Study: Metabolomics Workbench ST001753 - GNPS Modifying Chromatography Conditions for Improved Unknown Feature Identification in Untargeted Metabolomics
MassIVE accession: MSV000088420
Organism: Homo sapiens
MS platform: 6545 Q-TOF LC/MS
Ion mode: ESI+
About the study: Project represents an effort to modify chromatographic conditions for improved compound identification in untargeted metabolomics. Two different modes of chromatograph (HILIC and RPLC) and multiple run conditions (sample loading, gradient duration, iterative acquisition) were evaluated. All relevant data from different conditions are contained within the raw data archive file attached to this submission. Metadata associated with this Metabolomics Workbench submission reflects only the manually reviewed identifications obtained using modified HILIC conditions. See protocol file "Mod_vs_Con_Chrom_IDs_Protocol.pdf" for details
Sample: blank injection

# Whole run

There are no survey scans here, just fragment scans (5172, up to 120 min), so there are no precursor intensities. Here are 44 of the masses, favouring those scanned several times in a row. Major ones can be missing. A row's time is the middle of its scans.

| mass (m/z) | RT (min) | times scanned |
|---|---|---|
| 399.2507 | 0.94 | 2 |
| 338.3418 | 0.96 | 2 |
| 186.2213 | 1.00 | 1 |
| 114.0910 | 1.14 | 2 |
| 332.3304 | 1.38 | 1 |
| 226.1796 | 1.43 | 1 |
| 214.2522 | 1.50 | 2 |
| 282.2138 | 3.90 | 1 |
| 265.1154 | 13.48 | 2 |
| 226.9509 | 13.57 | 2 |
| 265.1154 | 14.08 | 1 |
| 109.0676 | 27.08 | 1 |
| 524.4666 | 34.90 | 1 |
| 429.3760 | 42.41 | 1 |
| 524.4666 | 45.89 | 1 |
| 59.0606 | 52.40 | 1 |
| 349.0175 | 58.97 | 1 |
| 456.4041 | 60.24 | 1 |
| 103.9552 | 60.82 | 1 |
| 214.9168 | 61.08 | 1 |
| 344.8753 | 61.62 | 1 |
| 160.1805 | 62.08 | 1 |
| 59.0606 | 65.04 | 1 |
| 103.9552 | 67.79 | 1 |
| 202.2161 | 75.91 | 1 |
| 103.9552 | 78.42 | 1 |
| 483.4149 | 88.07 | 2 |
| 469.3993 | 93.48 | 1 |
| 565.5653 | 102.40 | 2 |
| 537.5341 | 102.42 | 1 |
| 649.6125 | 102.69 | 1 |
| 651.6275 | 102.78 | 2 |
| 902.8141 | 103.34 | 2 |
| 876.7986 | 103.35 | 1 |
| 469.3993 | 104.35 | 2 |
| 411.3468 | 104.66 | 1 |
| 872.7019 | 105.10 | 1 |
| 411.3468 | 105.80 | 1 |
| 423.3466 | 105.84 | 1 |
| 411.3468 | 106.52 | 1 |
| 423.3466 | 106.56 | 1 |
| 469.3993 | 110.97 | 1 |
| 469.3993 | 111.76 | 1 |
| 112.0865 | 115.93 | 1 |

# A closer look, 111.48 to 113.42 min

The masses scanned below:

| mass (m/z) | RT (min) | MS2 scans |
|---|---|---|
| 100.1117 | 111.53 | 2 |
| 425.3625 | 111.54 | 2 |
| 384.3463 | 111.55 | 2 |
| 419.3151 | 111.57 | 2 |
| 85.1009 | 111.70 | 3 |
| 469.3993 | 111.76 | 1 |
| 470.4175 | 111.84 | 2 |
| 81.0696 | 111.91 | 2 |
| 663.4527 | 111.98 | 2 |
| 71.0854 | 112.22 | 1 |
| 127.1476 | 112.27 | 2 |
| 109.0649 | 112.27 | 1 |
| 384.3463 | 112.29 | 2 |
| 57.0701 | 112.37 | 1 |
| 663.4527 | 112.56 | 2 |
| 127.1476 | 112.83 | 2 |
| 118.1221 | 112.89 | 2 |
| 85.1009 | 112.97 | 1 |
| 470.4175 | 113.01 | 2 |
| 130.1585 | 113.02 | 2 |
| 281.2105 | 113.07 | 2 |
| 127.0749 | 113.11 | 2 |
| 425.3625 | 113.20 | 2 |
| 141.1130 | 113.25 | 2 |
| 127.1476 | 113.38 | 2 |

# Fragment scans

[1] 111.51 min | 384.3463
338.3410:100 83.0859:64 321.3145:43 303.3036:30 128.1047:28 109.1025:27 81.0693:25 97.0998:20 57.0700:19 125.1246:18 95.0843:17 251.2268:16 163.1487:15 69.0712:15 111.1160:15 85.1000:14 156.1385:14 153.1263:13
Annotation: Likely formula C23H45NO3 ([M+H]+, ion C23H46NO3+).
Peak formulas, by exact mass:
338.3410 = C22H44NO+ (CH2O2 lost)
321.3145 = C22H41O+ (CH5NO2 lost)
303.3036 = C22H39+
163.1487 = C12H19+
156.1385 = C9H18NO+
111.1160 = C8H15+
83.0859 = C6H11+
81.0693 = C6H9+
57.0700 = C4H9+
Candidates for C23H45NO3 [M+H]+, with the chance of each:
15% 23-amino-23-oxotricosanoic acid, NC(=O)CCCCCCCCCCCCCCCCCCCCCC(=O)O
85% something else

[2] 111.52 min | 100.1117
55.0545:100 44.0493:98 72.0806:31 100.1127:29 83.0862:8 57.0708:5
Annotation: Likely formula C6H13N ([M+H]+, ion C6H14N+).
Peak formulas, by exact mass:
100.1127 = C6H14N+ precursor
83.0862 = C6H11+ (NH3 lost)
72.0806 = C4H10N+ (C2H4 lost)
57.0708 = C4H9+ (C2H5N lost)
55.0545 = C4H7+ (C2H7N lost)
44.0493 = C2H6N+ (C4H8 lost)

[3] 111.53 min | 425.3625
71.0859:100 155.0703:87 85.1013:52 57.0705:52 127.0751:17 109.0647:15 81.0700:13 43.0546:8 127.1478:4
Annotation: [M+H]+, C26H48O4, C(CCCCOC(=O)C1CCCCC1C(=O)OCCCCCCC(C)C)CC(C)C, DINCH [level 2] Stereochemistry is not determined.
Peak formulas, by exact mass:
155.0703 = C8H11O3+
127.1478 = C9H19+
127.0751 = C7H11O2+
109.0647 = C7H9O+
85.1013 = C6H13+
81.0700 = C6H9+
71.0859 = C5H11+
57.0705 = C4H9+

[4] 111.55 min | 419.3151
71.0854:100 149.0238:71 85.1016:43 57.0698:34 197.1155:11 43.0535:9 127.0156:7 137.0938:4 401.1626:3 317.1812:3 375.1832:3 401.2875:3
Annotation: Bis(3,5,5-trimethylhexyl) phthalate, C26H42O4, [M+H]+, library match (level 2). SMILES CC(CCOC(=O)c1ccccc1C(=O)OCCC(C)CC(C)(C)C)CC(C)(C)C Regioisomers cannot be ruled out by MS2.
Peak formulas, by exact mass:
149.0238 = C8H5O3+
85.1016 = C6H13+
71.0854 = C5H11+
57.0698 = C4H9+
43.0535 = C3H7+

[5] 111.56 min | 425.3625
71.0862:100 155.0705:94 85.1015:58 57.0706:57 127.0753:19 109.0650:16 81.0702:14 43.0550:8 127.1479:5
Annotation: DINCH, C26H48O4, [M+H]+, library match (level 2). SMILES CC(C)CCCCCCOC(=O)C1CCCCC1C(=O)OCCCCCCC(C)C.
Peak formulas, by exact mass:
155.0705 = C8H11O3+
127.1479 = C9H19+
127.0753 = C7H11O2+
109.0650 = C7H9O+
85.1015 = C6H13+
81.0702 = C6H9+
71.0862 = C5H11+
57.0706 = C4H9+

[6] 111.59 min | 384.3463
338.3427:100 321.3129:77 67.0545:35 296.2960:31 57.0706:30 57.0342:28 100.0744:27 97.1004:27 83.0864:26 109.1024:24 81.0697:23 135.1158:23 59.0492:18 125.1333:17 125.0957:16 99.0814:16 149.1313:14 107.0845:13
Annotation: Likely formula C23H45NO3 ([M+H]+, ion C23H46NO3+).
Peak formulas, by exact mass:
338.3427 = C22H44NO+ (CH2O2 lost)
296.2960 = C19H38NO+ (C4H8O2 lost)
125.1333 = C9H17+
125.0957 = C8H13O+
109.1024 = C8H13+
107.0845 = C8H11+
99.0814 = C6H11O+
97.1004 = C7H13+
83.0864 = C6H11+
81.0697 = C6H9+
67.0545 = C5H7+
59.0492 = C3H7O+
57.0706 = C4H9+
57.0342 = C3H5O+

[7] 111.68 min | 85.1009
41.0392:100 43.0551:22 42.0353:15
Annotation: Ion formula C6H13+; adduct and structure open.
Peak formulas, by exact mass:
43.0551 = C3H7+ (C3H6 lost)
41.0392 = C3H5+ (C3H8 lost)
Candidates for C6H12 [M+H]+, with the chance of each:
15% 4-Methyl-1-pentene, C=CCC(C)C
85% something else

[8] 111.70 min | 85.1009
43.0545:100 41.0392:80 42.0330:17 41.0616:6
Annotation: Ion formula C6H13+; adduct and structure open.
Peak formulas, by exact mass:
43.0545 = C3H7+ (C3H6 lost)
41.0392 = C3H5+ (C3H8 lost)

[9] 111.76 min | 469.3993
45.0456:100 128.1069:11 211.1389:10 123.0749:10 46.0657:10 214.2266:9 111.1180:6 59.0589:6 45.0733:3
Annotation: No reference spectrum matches. Tentative formulas, best first: C27H53N2O4+ 0.53. If right, neutral C27H52N2O4, [M+H]+. If C27H53N2O4+: peaks explained: 128.1069 C7H14NO+, 111.1180 C8H15+, 46.0657 C2H8N+.

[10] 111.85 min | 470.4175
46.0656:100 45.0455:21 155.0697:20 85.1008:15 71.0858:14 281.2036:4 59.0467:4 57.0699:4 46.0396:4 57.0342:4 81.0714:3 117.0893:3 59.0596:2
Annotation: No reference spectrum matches. Tentative formulas, best first: C28H56NO4+ 0.52. If C28H56NO4+: fragment formulas: 155.0697 C8H11O3+, 85.1008 C6H13+, 71.0858 C5H11+, 57.0699 C4H9+, 46.0656 C2H8N+.

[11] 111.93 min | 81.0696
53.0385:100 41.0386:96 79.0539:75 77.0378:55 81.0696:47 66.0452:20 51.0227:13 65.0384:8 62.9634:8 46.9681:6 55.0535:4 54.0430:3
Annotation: Tentative composition C6H9+.
Peak formulas, by exact mass:
81.0696 = C6H9+ precursor
65.0384 = C5H5+ (CH4 lost)
53.0385 = C4H5+ (C2H4 lost)
51.0227 = C4H3+ (C2H6 lost)
41.0386 = C3H5+ (C3H4 lost)

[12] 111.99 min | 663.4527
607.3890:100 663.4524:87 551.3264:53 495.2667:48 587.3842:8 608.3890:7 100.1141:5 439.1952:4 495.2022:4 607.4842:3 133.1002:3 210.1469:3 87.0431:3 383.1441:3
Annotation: Likely Tris(2,4-di-tert-butylphenyl)phosphate, CC(C)(C)c1ccc(OP(=O)(Oc2ccc(C(C)(C)C)cc2C(C)(C)C)Oc2ccc(C(C)(C)C)cc2C(C)(C)C)c(C(C)(C)C)c1 (C42H63O4P, [M+H]+). Class: Organic phosphoric acids and derivatives.
Peak formulas, by exact mass:
663.4524 = C42H64O4P+ precursor
607.3890 = C38H56O4P+ (C4H8 lost)
551.3264 = C34H48O4P+ (C8H16 lost)
495.2667 = C30H40O4P+ (C12H24 lost)
Candidates for C42H63O4P [M+H]+, with the chance of each:
76% Tris(2,4-di-tert-butylphenyl)phosphate, CC(C)(C)c1ccc(OP(=O)(Oc2ccc(C(C)(C)C)cc2C(C)(C)C)Oc2ccc(C(C)(C)C)cc2C(C)(C)C)c(C(C)(C)C)c1
24% something else

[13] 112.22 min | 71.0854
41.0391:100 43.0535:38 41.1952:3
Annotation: Ion formula C5H11+; adduct and structure open.
Peak formulas, by exact mass:
43.0535 = C3H7+ (C2H4 lost)
41.0391 = C3H5+ (C2H6 lost)

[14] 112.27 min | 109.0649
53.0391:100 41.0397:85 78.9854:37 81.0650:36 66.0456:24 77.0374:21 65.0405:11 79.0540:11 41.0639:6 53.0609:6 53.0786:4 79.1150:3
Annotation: Tentative composition C7H9O+. The call may need more than this one scan.
Peak formulas, by exact mass:
79.0540 = C6H7+ (CH2O lost)
53.0391 = C4H5+ (C3H4O lost)
41.0397 = C3H5+ (C4H4O lost)

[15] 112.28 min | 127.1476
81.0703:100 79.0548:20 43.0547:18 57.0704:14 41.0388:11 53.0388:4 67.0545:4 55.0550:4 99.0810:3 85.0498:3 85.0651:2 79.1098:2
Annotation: Ion formula C9H19+; adduct and structure open. Some main peaks are unassigned, so the spectrum may be mixed.

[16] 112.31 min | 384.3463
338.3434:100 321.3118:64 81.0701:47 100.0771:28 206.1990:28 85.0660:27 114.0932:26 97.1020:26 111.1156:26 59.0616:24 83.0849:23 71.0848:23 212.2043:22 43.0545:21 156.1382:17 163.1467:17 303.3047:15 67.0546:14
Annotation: Ion formula C23H46NO3+; adduct and structure open.

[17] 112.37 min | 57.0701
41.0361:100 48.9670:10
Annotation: Tentative composition C4H9+. May be an in-source fragment. Some main peaks are unassigned, so the spectrum may be mixed.

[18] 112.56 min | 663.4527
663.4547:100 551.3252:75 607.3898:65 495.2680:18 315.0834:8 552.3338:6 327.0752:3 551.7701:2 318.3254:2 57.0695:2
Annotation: Likely Tris(2,4-di-tert-butylphenyl)phosphate, CC(C)(C)c1ccc(OP(=O)(Oc2ccc(C(C)(C)C)cc2C(C)(C)C)Oc2ccc(C(C)(C)C)cc2C(C)(C)C)c(C(C)(C)C)c1 (C42H63O4P, [M+H]+). Class: Organic phosphoric acids and derivatives.
Peak formulas, by exact mass:
663.4547 = C42H64O4P+ precursor
607.3898 = C38H56O4P+ (C4H8 lost)
551.3252 = C34H48O4P+ (C8H16 lost)
495.2680 = C30H40O4P+ (C12H24 lost)
Candidates for C42H63O4P [M+H]+, with the chance of each:
77% Tris(2,4-di-tert-butylphenyl)phosphate, CC(C)(C)c1ccc(OP(=O)(Oc2ccc(C(C)(C)C)cc2C(C)(C)C)Oc2ccc(C(C)(C)C)cc2C(C)(C)C)c(C(C)(C)C)c1
23% something else

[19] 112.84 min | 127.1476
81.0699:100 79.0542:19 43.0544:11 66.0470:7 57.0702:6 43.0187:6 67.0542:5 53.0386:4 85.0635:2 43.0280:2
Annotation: Ion formula C9H19+; adduct and structure open. Some main peaks are unassigned, so the spectrum may be mixed.

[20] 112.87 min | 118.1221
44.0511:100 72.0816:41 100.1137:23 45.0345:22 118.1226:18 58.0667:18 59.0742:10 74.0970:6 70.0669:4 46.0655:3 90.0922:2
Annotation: N,N-Diethylethanolamine, C6H15NO, [M+H]+, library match (level 2). SMILES CCN(CC)CCO No standard was run, so an isomer is possible.
Peak formulas, by exact mass:
118.1226 = C6H16NO+ precursor
74.0970 = C4H12N+ (C2H4O lost)
72.0816 = C4H10N+ (C2H6O lost)
46.0655 = C2H8N+ (C4H8O lost)
45.0345 = C2H5O+ (C4H11N lost)

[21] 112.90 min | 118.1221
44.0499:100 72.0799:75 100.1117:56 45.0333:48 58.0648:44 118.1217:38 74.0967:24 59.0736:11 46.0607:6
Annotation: [M+H]+, C6H15NO, CCN(CC)CCO, N,N-Diethylethanolamine [level 2].
Peak formulas, by exact mass:
118.1217 = C6H16NO+ precursor
100.1117 = C6H14N+ (H2O lost)
74.0967 = C4H12N+ (C2H4O lost)
72.0799 = C4H10N+ (C2H6O lost)
58.0648 = C3H8N+ (C3H8O lost)
45.0333 = C2H5O+ (C4H11N lost)
44.0499 = C2H6N+ (C4H10O lost)

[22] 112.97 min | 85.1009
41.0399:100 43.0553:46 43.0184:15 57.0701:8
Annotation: Ion formula C6H13+; adduct and structure open. May be an in-source fragment.

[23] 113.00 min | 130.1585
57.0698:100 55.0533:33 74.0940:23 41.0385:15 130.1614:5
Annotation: Ion formula C8H20N+; adduct and structure open. Class: Organonitrogen compounds.
Peak formulas, by exact mass:
57.0698 = C4H9+ (C4H11N lost)
55.0533 = C4H7+
41.0385 = C3H5+

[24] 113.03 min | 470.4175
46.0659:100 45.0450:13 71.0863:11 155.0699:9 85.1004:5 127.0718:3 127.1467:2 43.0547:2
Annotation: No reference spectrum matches. Tentative formulas, best first: C28H56NO4+ 0.56. If C28H56NO4+: assigned product ions: 155.0699 C8H11O3+, 85.1004 C6H13+, 71.0863 C5H11+, 46.0659 C2H8N+.

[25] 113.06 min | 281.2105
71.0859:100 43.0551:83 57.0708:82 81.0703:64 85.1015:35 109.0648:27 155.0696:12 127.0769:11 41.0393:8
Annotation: Ion formula C17H29O3+; adduct and structure open.
Peak formulas, by exact mass:
155.0696 = C8H11O3+ (C9H18 lost)
109.0648 = C7H9O+ (C10H20O2 lost)
85.1015 = C6H13+ (C11H16O3 lost)
81.0703 = C6H9+
71.0859 = C5H11+
57.0708 = C4H9+
43.0551 = C3H7+
41.0393 = C3H5+

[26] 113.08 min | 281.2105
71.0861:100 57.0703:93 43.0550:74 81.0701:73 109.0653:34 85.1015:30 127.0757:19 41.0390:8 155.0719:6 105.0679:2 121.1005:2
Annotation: Ion formula C17H29O3+; adduct and structure open.
Peak formulas, by exact mass:
127.0757 = C7H11O2+ (C10H18O lost)
109.0653 = C7H9O+ (C10H20O2 lost)
85.1015 = C6H13+ (C11H16O3 lost)
81.0701 = C6H9+
71.0861 = C5H11+
57.0703 = C4H9+
43.0550 = C3H7+
41.0390 = C3H5+

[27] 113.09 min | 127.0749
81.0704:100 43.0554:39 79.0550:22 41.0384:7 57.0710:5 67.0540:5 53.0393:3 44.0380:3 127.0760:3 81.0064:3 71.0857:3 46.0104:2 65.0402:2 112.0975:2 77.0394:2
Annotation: Likely formula C7H10O2 ([M+H]+, ion C7H11O2+).
Peak formulas, by exact mass:
127.0760 = C7H11O2+ precursor
81.0704 = C6H9+ (CH2O2 lost)
79.0550 = C6H7+ (CH4O2 lost)
67.0540 = C5H7+ (C2H4O2 lost)
57.0710 = C4H9+ (C3H2O2 lost)
41.0384 = C3H5+ (C4H6O2 lost)

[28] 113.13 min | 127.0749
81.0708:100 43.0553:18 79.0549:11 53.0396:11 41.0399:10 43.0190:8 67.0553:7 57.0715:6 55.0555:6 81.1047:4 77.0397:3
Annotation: Ion formula C7H11O2+; adduct and structure open.
Peak formulas, by exact mass:
81.0708 = C6H9+ (CH2O2 lost)
79.0549 = C6H7+ (CH4O2 lost)
67.0553 = C5H7+ (C2H4O2 lost)
53.0396 = C4H5+ (C3H6O2 lost)
43.0553 = C3H7+ (C4H4O2 lost)

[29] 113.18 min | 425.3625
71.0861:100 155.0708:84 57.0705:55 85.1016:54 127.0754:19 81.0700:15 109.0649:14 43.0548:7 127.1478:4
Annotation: C26H48O4, seen as [M+H]+. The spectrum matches DINCH, CC(C)CCCCCCOC(=O)C1CCCCC1C(=O)OCCCCCCC(C)C (MSI level 2).
Peak formulas, by exact mass:
155.0708 = C8H11O3+
127.1478 = C9H19+
127.0754 = C7H11O2+
109.0649 = C7H9O+
85.1016 = C6H13+
81.0700 = C6H9+
71.0861 = C5H11+
57.0705 = C4H9+

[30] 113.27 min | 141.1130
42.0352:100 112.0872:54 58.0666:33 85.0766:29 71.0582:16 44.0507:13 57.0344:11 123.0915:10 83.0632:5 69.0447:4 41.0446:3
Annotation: Tentative composition C6H13N4+. This ion alone may not settle the call.

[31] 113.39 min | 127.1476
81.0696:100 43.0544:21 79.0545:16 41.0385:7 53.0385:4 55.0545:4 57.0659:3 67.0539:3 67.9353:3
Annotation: Ion formula C9H19+; adduct and structure open. Some main peaks are unassigned, so the spectrum may be mixed.

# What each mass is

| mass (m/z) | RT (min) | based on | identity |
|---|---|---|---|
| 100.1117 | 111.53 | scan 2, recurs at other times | probably C6H13N [M+H]+ (perhaps background, or a peak's tail) |
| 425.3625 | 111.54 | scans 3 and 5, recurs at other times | putatively DINCH, C26H48O4 [M+H]+, usually a lab contaminant (perhaps background, or a peak's tail) |
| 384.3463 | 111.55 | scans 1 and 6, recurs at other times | probably C23H45NO3 [M+H]+ (perhaps background, or a peak's tail) |
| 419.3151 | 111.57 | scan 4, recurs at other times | putatively Bis(3,5,5-trimethylhexyl) phthalate or an isomer, C26H42O4 [M+H]+, usually a lab contaminant (perhaps background, or a peak's tail) |
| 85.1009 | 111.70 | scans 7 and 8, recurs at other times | C6H13+ (perhaps background, or a peak's tail) |
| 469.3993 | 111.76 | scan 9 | unknown |
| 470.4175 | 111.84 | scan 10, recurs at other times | unknown (perhaps background, or a peak's tail) |
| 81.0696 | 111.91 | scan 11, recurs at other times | tentatively C6H9+ (perhaps background, or a peak's tail) |
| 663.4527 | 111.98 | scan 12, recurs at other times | likely Tris(2,4-di-tert-butylphenyl)phosphate, C42H63O4P [M+H]+, usually a lab contaminant (perhaps background, or a peak's tail) |
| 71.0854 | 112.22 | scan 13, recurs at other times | C5H11+ (perhaps background, or a peak's tail) |
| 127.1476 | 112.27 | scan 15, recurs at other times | probably C9H19+ (the spectrum may be mixed) (perhaps background, or a peak's tail) |
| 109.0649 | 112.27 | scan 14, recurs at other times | tentatively C7H9O+ (perhaps background, or a peak's tail) |
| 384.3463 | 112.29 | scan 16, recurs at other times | probably C23H46NO3+ (perhaps background, or a peak's tail) |
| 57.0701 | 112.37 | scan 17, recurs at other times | tentatively C4H9+ (the spectrum may be mixed) (perhaps background, or a peak's tail) |
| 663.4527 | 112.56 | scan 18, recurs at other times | likely Tris(2,4-di-tert-butylphenyl)phosphate, C42H63O4P [M+H]+, usually a lab contaminant (perhaps background, or a peak's tail) |
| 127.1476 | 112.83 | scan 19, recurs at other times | probably C9H19+ (the spectrum may be mixed) (perhaps background, or a peak's tail) |
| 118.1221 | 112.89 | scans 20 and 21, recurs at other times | putatively N,N-Diethylethanolamine, C6H15NO [M+H]+, usually a lab contaminant (perhaps background, or a peak's tail) |
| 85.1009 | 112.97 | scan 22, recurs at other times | probably C6H13+ (perhaps background, or a peak's tail) |
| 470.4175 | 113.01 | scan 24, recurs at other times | unknown (perhaps background, or a peak's tail) |
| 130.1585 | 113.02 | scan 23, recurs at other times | C8H20N+ (perhaps background, or a peak's tail) |
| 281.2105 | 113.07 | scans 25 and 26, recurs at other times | C17H29O3+ (perhaps background, or a peak's tail) |
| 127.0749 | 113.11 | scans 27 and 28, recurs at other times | probably C7H10O2 [M+H]+ (perhaps background, or a peak's tail) |
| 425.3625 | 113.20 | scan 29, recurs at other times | putatively DINCH, C26H48O4 [M+H]+, usually a lab contaminant (perhaps background, or a peak's tail) |
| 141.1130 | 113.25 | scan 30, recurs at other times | tentatively C6H13N4+ (perhaps background, or a peak's tail) |
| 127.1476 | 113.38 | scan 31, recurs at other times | probably C9H19+ (the spectrum may be mixed) (perhaps background, or a peak's tail) |